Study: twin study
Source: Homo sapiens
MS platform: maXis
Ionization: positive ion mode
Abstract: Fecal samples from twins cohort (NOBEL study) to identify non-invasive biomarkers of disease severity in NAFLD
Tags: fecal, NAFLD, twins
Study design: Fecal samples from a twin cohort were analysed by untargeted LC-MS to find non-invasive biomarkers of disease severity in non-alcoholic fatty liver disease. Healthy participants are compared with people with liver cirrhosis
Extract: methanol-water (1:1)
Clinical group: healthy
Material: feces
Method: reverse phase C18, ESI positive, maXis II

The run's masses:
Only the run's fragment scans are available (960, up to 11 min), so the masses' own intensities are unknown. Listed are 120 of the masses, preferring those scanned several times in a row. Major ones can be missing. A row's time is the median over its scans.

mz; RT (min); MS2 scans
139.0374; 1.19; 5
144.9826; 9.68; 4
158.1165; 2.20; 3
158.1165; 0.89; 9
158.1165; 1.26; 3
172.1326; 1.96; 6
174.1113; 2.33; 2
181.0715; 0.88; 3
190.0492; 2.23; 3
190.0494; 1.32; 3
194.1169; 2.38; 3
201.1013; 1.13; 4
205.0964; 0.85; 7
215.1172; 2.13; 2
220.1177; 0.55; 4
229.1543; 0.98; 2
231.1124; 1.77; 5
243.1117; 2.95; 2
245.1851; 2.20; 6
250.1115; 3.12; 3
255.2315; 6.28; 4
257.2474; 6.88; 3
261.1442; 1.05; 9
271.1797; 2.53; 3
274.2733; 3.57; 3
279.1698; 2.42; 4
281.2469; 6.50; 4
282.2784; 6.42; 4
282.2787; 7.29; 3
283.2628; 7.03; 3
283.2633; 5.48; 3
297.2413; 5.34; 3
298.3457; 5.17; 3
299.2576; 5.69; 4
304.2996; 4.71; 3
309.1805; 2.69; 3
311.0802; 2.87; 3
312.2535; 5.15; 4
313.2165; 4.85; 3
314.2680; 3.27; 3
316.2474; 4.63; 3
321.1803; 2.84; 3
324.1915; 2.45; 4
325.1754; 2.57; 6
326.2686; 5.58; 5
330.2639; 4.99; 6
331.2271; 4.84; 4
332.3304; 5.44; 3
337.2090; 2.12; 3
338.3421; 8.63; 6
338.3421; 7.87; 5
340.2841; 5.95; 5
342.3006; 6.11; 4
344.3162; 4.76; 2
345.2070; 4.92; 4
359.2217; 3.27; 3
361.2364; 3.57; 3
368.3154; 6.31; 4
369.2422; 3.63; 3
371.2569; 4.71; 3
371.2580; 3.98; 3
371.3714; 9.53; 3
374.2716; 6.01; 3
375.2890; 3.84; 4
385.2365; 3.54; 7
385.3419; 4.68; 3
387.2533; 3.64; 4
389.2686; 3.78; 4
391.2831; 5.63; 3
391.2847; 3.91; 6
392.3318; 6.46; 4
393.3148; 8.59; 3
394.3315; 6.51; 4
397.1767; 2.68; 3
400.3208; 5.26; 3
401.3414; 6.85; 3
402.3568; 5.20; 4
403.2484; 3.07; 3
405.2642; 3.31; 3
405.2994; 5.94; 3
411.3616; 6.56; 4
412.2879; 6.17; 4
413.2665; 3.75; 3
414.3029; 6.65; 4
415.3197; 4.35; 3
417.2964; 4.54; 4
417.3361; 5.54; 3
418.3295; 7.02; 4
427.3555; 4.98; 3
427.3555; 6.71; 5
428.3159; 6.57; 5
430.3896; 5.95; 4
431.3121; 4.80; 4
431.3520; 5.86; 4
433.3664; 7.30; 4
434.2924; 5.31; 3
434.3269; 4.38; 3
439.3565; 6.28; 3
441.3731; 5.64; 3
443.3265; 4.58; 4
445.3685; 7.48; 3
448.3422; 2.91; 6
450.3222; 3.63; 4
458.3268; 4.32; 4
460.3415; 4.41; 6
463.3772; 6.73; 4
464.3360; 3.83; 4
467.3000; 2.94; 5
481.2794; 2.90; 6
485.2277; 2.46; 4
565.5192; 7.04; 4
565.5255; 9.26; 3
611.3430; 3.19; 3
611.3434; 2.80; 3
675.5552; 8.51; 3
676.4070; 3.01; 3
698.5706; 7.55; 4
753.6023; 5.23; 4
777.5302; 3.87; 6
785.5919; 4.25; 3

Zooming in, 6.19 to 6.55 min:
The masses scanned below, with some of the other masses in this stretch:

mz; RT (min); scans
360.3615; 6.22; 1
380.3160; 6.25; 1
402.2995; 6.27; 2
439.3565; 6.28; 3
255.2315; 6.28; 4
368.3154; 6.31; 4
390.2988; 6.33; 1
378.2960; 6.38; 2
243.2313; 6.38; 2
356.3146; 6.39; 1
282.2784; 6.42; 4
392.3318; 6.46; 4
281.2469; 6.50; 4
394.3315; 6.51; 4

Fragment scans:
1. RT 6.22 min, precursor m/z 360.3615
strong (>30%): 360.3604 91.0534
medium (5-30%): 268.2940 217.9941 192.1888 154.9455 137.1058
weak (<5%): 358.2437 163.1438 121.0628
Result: [M]+ of C25H46N; a weak lead is Cetalkonium, CCCCCCCCCCCCCCCC[N+](C)(C)Cc1ccccc1 or something close to it. Likely class: Benzene and substituted derivatives.
Fragment ions:
- m/z 360.3604 C25H46N+ precursor
- m/z 91.0534 C7H7+

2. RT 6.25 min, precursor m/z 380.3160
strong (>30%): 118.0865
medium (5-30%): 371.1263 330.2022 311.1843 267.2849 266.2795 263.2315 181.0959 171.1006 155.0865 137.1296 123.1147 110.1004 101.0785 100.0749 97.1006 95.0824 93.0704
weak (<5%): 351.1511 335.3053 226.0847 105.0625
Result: Probably FA 18:2 amide of valine, C23H41NO3, as [M+H]+.
Fragment ions:
- m/z 171.1006 C9H15O3+
- m/z 118.0865 C5H12NO2+
- m/z 100.0749 C5H10NO+
- m/z 97.1006 C7H13+

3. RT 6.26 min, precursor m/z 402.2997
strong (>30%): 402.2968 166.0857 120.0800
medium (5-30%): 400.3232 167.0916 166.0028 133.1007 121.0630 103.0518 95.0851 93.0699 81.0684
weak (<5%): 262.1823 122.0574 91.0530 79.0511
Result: Elutes with scan 2, and the two masses fit one molecule, C23H41NO3, as [M+H]+ there and [M+Na]+ here. Going by this scan only: Tentative: FA 16:1 amide of phenylalanine (C25H39NO3, [M+H]+).
Fragment ions:
- m/z 402.2968 C25H40NO3+ precursor
- m/z 166.0857 C9H12NO2+
- m/z 120.0800 C8H10N+
- m/z 95.0851 C7H11+
- m/z 93.0699 C7H9+
- m/z 81.0684 C6H9+

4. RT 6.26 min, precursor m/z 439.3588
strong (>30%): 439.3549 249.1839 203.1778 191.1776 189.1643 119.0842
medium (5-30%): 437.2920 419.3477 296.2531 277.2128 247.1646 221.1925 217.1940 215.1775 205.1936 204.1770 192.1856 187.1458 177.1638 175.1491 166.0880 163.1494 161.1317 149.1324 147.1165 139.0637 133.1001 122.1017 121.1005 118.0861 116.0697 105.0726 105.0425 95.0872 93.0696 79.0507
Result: Tentative composition C30H47O2+.
Fragment ions:
- m/z 439.3549 C30H47O2+ precursor
- m/z 277.2128 C18H29O2+
- m/z 249.1839 C16H25O2+
- m/z 217.1940 C16H25+
- m/z 215.1775 C16H23+
- m/z 205.1936 C15H25+
- m/z 203.1778 C15H23+
- m/z 191.1776 C14H23+
- m/z 187.1458 C14H19+
- m/z 177.1638 C13H21+
- m/z 161.1317 C12H17+
- m/z 149.1324 C11H17+
- m/z 147.1165 C11H15+
- m/z 133.1001 C10H13+
- m/z 121.1005 C9H13+
- m/z 119.0842 C9H11+
- m/z 93.0696 C7H9+

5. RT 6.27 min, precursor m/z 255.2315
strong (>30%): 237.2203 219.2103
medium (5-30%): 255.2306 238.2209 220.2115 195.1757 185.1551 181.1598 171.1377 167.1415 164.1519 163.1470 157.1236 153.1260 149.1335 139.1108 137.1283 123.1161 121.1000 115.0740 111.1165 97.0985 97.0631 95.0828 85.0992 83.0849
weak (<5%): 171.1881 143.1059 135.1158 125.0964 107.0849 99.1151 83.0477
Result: Composition C16H31O2+; not identified further.
Fragment ions:
- m/z 255.2306 C16H31O2+ precursor
- m/z 237.2203 C16H29O+
- m/z 219.2103 C16H27+
- m/z 171.1377 C10H19O2+
- m/z 167.1415 C11H19O+
- m/z 153.1260 C10H17O+
- m/z 143.1059 C8H15O2+
- m/z 139.1108 C9H15O+
- m/z 135.1158 C10H15+
- m/z 123.1161 C9H15+
- m/z 121.1000 C9H13+
- m/z 115.0740 C6H11O2+
- m/z 111.1165 C8H15+
- m/z 107.0849 C8H11+
- m/z 83.0849 C6H11+
- m/z 83.0477 C5H7O+

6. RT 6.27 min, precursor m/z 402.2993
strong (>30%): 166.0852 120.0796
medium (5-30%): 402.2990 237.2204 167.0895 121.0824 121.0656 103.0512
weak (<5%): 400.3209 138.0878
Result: Appears at about the same time as scan 2, and the two masses fit one molecule, C23H41NO3, as [M+H]+ there and [M+Na]+ here. Without that clue: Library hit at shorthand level: FA 16:1 amide of phenylalanine | C25H39NO3 | [M+H]+. Double-bond position and branching are not determined.
Fragment ions:
- m/z 402.2990 C25H40NO3+ precursor
- m/z 237.2204 C16H29O+
- m/z 166.0852 C9H12NO2+
- m/z 120.0796 C8H10N+

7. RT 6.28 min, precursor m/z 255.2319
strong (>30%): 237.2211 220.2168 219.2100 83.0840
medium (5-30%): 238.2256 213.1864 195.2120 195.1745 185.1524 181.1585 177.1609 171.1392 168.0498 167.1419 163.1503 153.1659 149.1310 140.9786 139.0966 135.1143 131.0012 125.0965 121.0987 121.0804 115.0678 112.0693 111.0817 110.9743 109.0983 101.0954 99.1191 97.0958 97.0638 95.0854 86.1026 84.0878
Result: Composition C16H31O2+; not identified further.
Fragment ions:
- m/z 237.2211 C16H29O+
- m/z 219.2100 C16H27+
- m/z 185.1524 C11H21O2+
- m/z 181.1585 C12H21O+
- m/z 167.1419 C11H19O+
- m/z 101.0954 C6H13O+
- m/z 97.0638 C6H9O+
- m/z 95.0854 C7H11+
- m/z 83.0840 C6H11+
Chance of each structure for C16H30O2 [M+H]+:
- 5-hexadecanolide, CCCCCCCCCCCC1CCCC(=O)O1 0.21
- not listed 0.79

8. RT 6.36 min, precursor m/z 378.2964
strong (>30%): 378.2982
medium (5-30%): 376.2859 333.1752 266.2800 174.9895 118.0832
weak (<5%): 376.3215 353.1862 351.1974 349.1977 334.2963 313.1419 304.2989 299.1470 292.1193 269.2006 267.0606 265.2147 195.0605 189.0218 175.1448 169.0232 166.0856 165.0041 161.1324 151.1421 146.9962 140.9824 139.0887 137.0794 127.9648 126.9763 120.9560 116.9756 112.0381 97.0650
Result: Composition C21H41NNaO3+; not identified further. Another ion of the same compound would help confirm this.

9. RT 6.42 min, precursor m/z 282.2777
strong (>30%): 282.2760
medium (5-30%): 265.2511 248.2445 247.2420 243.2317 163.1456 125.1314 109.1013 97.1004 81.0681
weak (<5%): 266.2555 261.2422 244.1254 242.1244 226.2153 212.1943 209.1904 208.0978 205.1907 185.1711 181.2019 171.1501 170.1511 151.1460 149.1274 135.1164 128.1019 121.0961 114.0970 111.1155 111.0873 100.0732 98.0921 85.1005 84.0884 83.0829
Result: C18H36NO+; most likely C18H35NO as [M+H]+. No structure assigned.

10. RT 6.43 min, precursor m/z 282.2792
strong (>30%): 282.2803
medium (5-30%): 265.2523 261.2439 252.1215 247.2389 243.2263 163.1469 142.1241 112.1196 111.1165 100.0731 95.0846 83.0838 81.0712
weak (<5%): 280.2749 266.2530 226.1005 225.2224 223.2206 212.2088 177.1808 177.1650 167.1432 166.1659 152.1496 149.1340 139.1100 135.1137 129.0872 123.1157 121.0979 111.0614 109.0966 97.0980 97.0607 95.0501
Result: Mass differences fit NH3 to 265.2523. By mass alone: 123.1157 C9H15+, 111.1165 C8H15+, 95.0846 C7H11+. No formula scored well. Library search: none.

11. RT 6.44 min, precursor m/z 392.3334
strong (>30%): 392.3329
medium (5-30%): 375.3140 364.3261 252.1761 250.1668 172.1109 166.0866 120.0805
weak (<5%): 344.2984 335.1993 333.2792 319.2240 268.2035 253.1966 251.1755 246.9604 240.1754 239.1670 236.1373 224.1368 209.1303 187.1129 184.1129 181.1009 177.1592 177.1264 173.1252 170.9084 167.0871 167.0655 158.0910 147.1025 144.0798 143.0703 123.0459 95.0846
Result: By mass alone: 172.1109 C12H14N+, 158.0910 C6H12N3O2+, 144.0798 C10H10N+, 143.0703 C7H11O3+, 120.0805 C8H10N+, 95.0846 C7H11+. Possible markers: 120.0805 (phenylalanine immonium). No formula scored well. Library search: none.

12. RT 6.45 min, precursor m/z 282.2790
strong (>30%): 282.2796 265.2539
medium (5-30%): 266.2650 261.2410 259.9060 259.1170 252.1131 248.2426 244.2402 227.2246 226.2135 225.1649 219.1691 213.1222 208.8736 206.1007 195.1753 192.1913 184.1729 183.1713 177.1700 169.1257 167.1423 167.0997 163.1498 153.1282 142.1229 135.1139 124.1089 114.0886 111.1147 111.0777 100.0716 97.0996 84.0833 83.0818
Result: By mass alone: 167.1423 C11H19O+, 97.0996 C7H13+. No formula scored well. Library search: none.

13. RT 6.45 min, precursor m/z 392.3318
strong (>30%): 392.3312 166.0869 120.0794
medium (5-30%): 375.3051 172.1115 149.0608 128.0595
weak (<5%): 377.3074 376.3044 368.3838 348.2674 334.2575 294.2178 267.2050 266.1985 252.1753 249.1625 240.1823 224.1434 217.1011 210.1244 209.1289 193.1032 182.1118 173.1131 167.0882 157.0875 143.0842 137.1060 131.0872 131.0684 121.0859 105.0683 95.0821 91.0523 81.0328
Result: Mass differences fit NH3 to 375.3051. By mass alone: 172.1115 C12H14N+, 143.0842 C11H11+, 137.1060 C8H13N2+, 121.0859 C5H13O3+, 120.0794 C8H10N+. Possible markers: 120.0794 (phenylalanine immonium). No formula scored well. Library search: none.

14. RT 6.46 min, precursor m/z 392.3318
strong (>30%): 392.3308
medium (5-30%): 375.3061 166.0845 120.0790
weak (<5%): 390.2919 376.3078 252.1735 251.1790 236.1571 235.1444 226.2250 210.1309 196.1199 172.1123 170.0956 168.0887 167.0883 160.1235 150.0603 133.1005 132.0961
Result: By mass alone: 170.0956 C12H12N+, 133.1005 C10H13+. No formula scored well. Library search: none.

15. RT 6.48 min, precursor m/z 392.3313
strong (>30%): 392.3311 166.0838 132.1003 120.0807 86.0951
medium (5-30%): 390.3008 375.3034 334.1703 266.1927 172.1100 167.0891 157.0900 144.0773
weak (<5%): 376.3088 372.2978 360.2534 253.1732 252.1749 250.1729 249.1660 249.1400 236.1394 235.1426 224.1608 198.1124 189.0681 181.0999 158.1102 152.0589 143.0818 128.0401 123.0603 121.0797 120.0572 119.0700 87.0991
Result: Mass differences fit NH3 to 375.3034. By mass alone: 120.0807 C8H10N+, 119.0700 C5H11O3+, 86.0951 C5H12N+. Possible markers: 120.0807 (phenylalanine immonium), 86.0951 (leucine or isoleucine immonium). No formula scored well. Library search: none.

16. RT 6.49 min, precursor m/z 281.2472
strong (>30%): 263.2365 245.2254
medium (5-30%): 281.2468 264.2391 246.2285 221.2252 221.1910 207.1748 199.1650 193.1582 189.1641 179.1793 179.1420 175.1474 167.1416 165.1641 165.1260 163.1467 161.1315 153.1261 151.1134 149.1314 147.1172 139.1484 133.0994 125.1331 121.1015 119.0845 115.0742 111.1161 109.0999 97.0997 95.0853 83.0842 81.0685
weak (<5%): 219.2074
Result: C18H33O2+; most likely C18H32O2 as [M+H]+. No structure assigned.
Fragment ions:
- m/z 281.2468 C18H33O2+ precursor
- m/z 263.2365 C18H31O+
- m/z 245.2254 C18H29+
- m/z 221.2252 C16H29+
- m/z 193.1582 C13H21O+
- m/z 179.1793 C13H23+
- m/z 179.1420 C12H19O+
- m/z 167.1416 C11H19O+
- m/z 165.1260 C11H17O+
- m/z 163.1467 C12H19+
- m/z 153.1261 C10H17O+
- m/z 149.1314 C11H17+
- m/z 133.0994 C10H13+
- m/z 119.0845 C9H11+
- m/z 115.0742 C6H11O2+
- m/z 111.1161 C8H15+
- m/z 109.0999 C8H13+
- m/z 97.0997 C7H13+
- m/z 95.0853 C7H11+
- m/z 83.0842 C6H11+
- m/z 81.0685 C6H9+

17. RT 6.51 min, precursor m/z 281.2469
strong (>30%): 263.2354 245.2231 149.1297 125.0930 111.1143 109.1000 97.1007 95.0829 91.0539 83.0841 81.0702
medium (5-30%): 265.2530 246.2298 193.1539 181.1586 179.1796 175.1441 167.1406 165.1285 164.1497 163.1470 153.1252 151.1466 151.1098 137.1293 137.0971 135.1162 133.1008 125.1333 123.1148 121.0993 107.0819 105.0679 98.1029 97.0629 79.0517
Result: Composition C18H33O2+; not identified further. A better scan would help confirm this.

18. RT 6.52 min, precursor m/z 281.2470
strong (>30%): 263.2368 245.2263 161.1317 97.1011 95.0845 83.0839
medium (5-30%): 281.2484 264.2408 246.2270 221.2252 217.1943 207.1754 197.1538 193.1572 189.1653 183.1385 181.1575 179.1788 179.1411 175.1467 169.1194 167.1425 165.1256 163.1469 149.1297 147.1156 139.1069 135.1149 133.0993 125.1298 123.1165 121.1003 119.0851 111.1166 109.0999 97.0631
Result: C18H33O2+; most likely C18H32O2 as [M+H]+. No structure assigned.
Fragment ions:
- m/z 281.2484 C18H33O2+ precursor
- m/z 263.2368 C18H31O+
- m/z 245.2263 C18H29+
- m/z 221.2252 C16H29+
- m/z 217.1943 C16H25+
- m/z 193.1572 C13H21O+
- m/z 181.1575 C12H21O+
- m/z 179.1788 C13H23+
- m/z 179.1411 C12H19O+
- m/z 167.1425 C11H19O+
- m/z 165.1256 C11H17O+
- m/z 163.1469 C12H19+
- m/z 147.1156 C11H15+
- m/z 133.0993 C10H13+
- m/z 123.1165 C9H15+
- m/z 121.1003 C9H13+
- m/z 119.0851 C9H11+
- m/z 111.1166 C8H15+
- m/z 109.0999 C8H13+
- m/z 97.1011 C7H13+
- m/z 95.0845 C7H11+

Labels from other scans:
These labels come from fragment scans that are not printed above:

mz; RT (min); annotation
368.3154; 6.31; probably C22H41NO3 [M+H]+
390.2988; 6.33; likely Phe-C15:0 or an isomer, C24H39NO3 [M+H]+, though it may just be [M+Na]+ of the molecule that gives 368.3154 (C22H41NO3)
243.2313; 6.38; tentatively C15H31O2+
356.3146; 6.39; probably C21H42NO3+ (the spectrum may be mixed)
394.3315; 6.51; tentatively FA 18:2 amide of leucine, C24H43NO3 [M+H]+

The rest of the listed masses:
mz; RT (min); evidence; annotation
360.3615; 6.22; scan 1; tentatively Cetalkonium or an isomer, C25H46N [M]+, usually a lab contaminant
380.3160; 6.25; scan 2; likely FA 18:2 amide of valine, C23H41NO3 [M+H]+
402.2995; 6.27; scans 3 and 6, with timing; putatively FA 16:1 amide of phenylalanine, C25H39NO3 [M+H]+, though it may just be [M+Na]+ of the molecule that gives 380.3160 (likely FA 18:2 amide of valine)
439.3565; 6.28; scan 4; tentatively C30H47O2+
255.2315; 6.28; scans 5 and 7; C16H31O2+
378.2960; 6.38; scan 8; probably C21H41NNaO3+
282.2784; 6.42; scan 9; probably C18H35NO [M+H]+
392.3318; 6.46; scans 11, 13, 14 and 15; unlabelled
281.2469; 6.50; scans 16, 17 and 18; probably C18H32O2 [M+H]+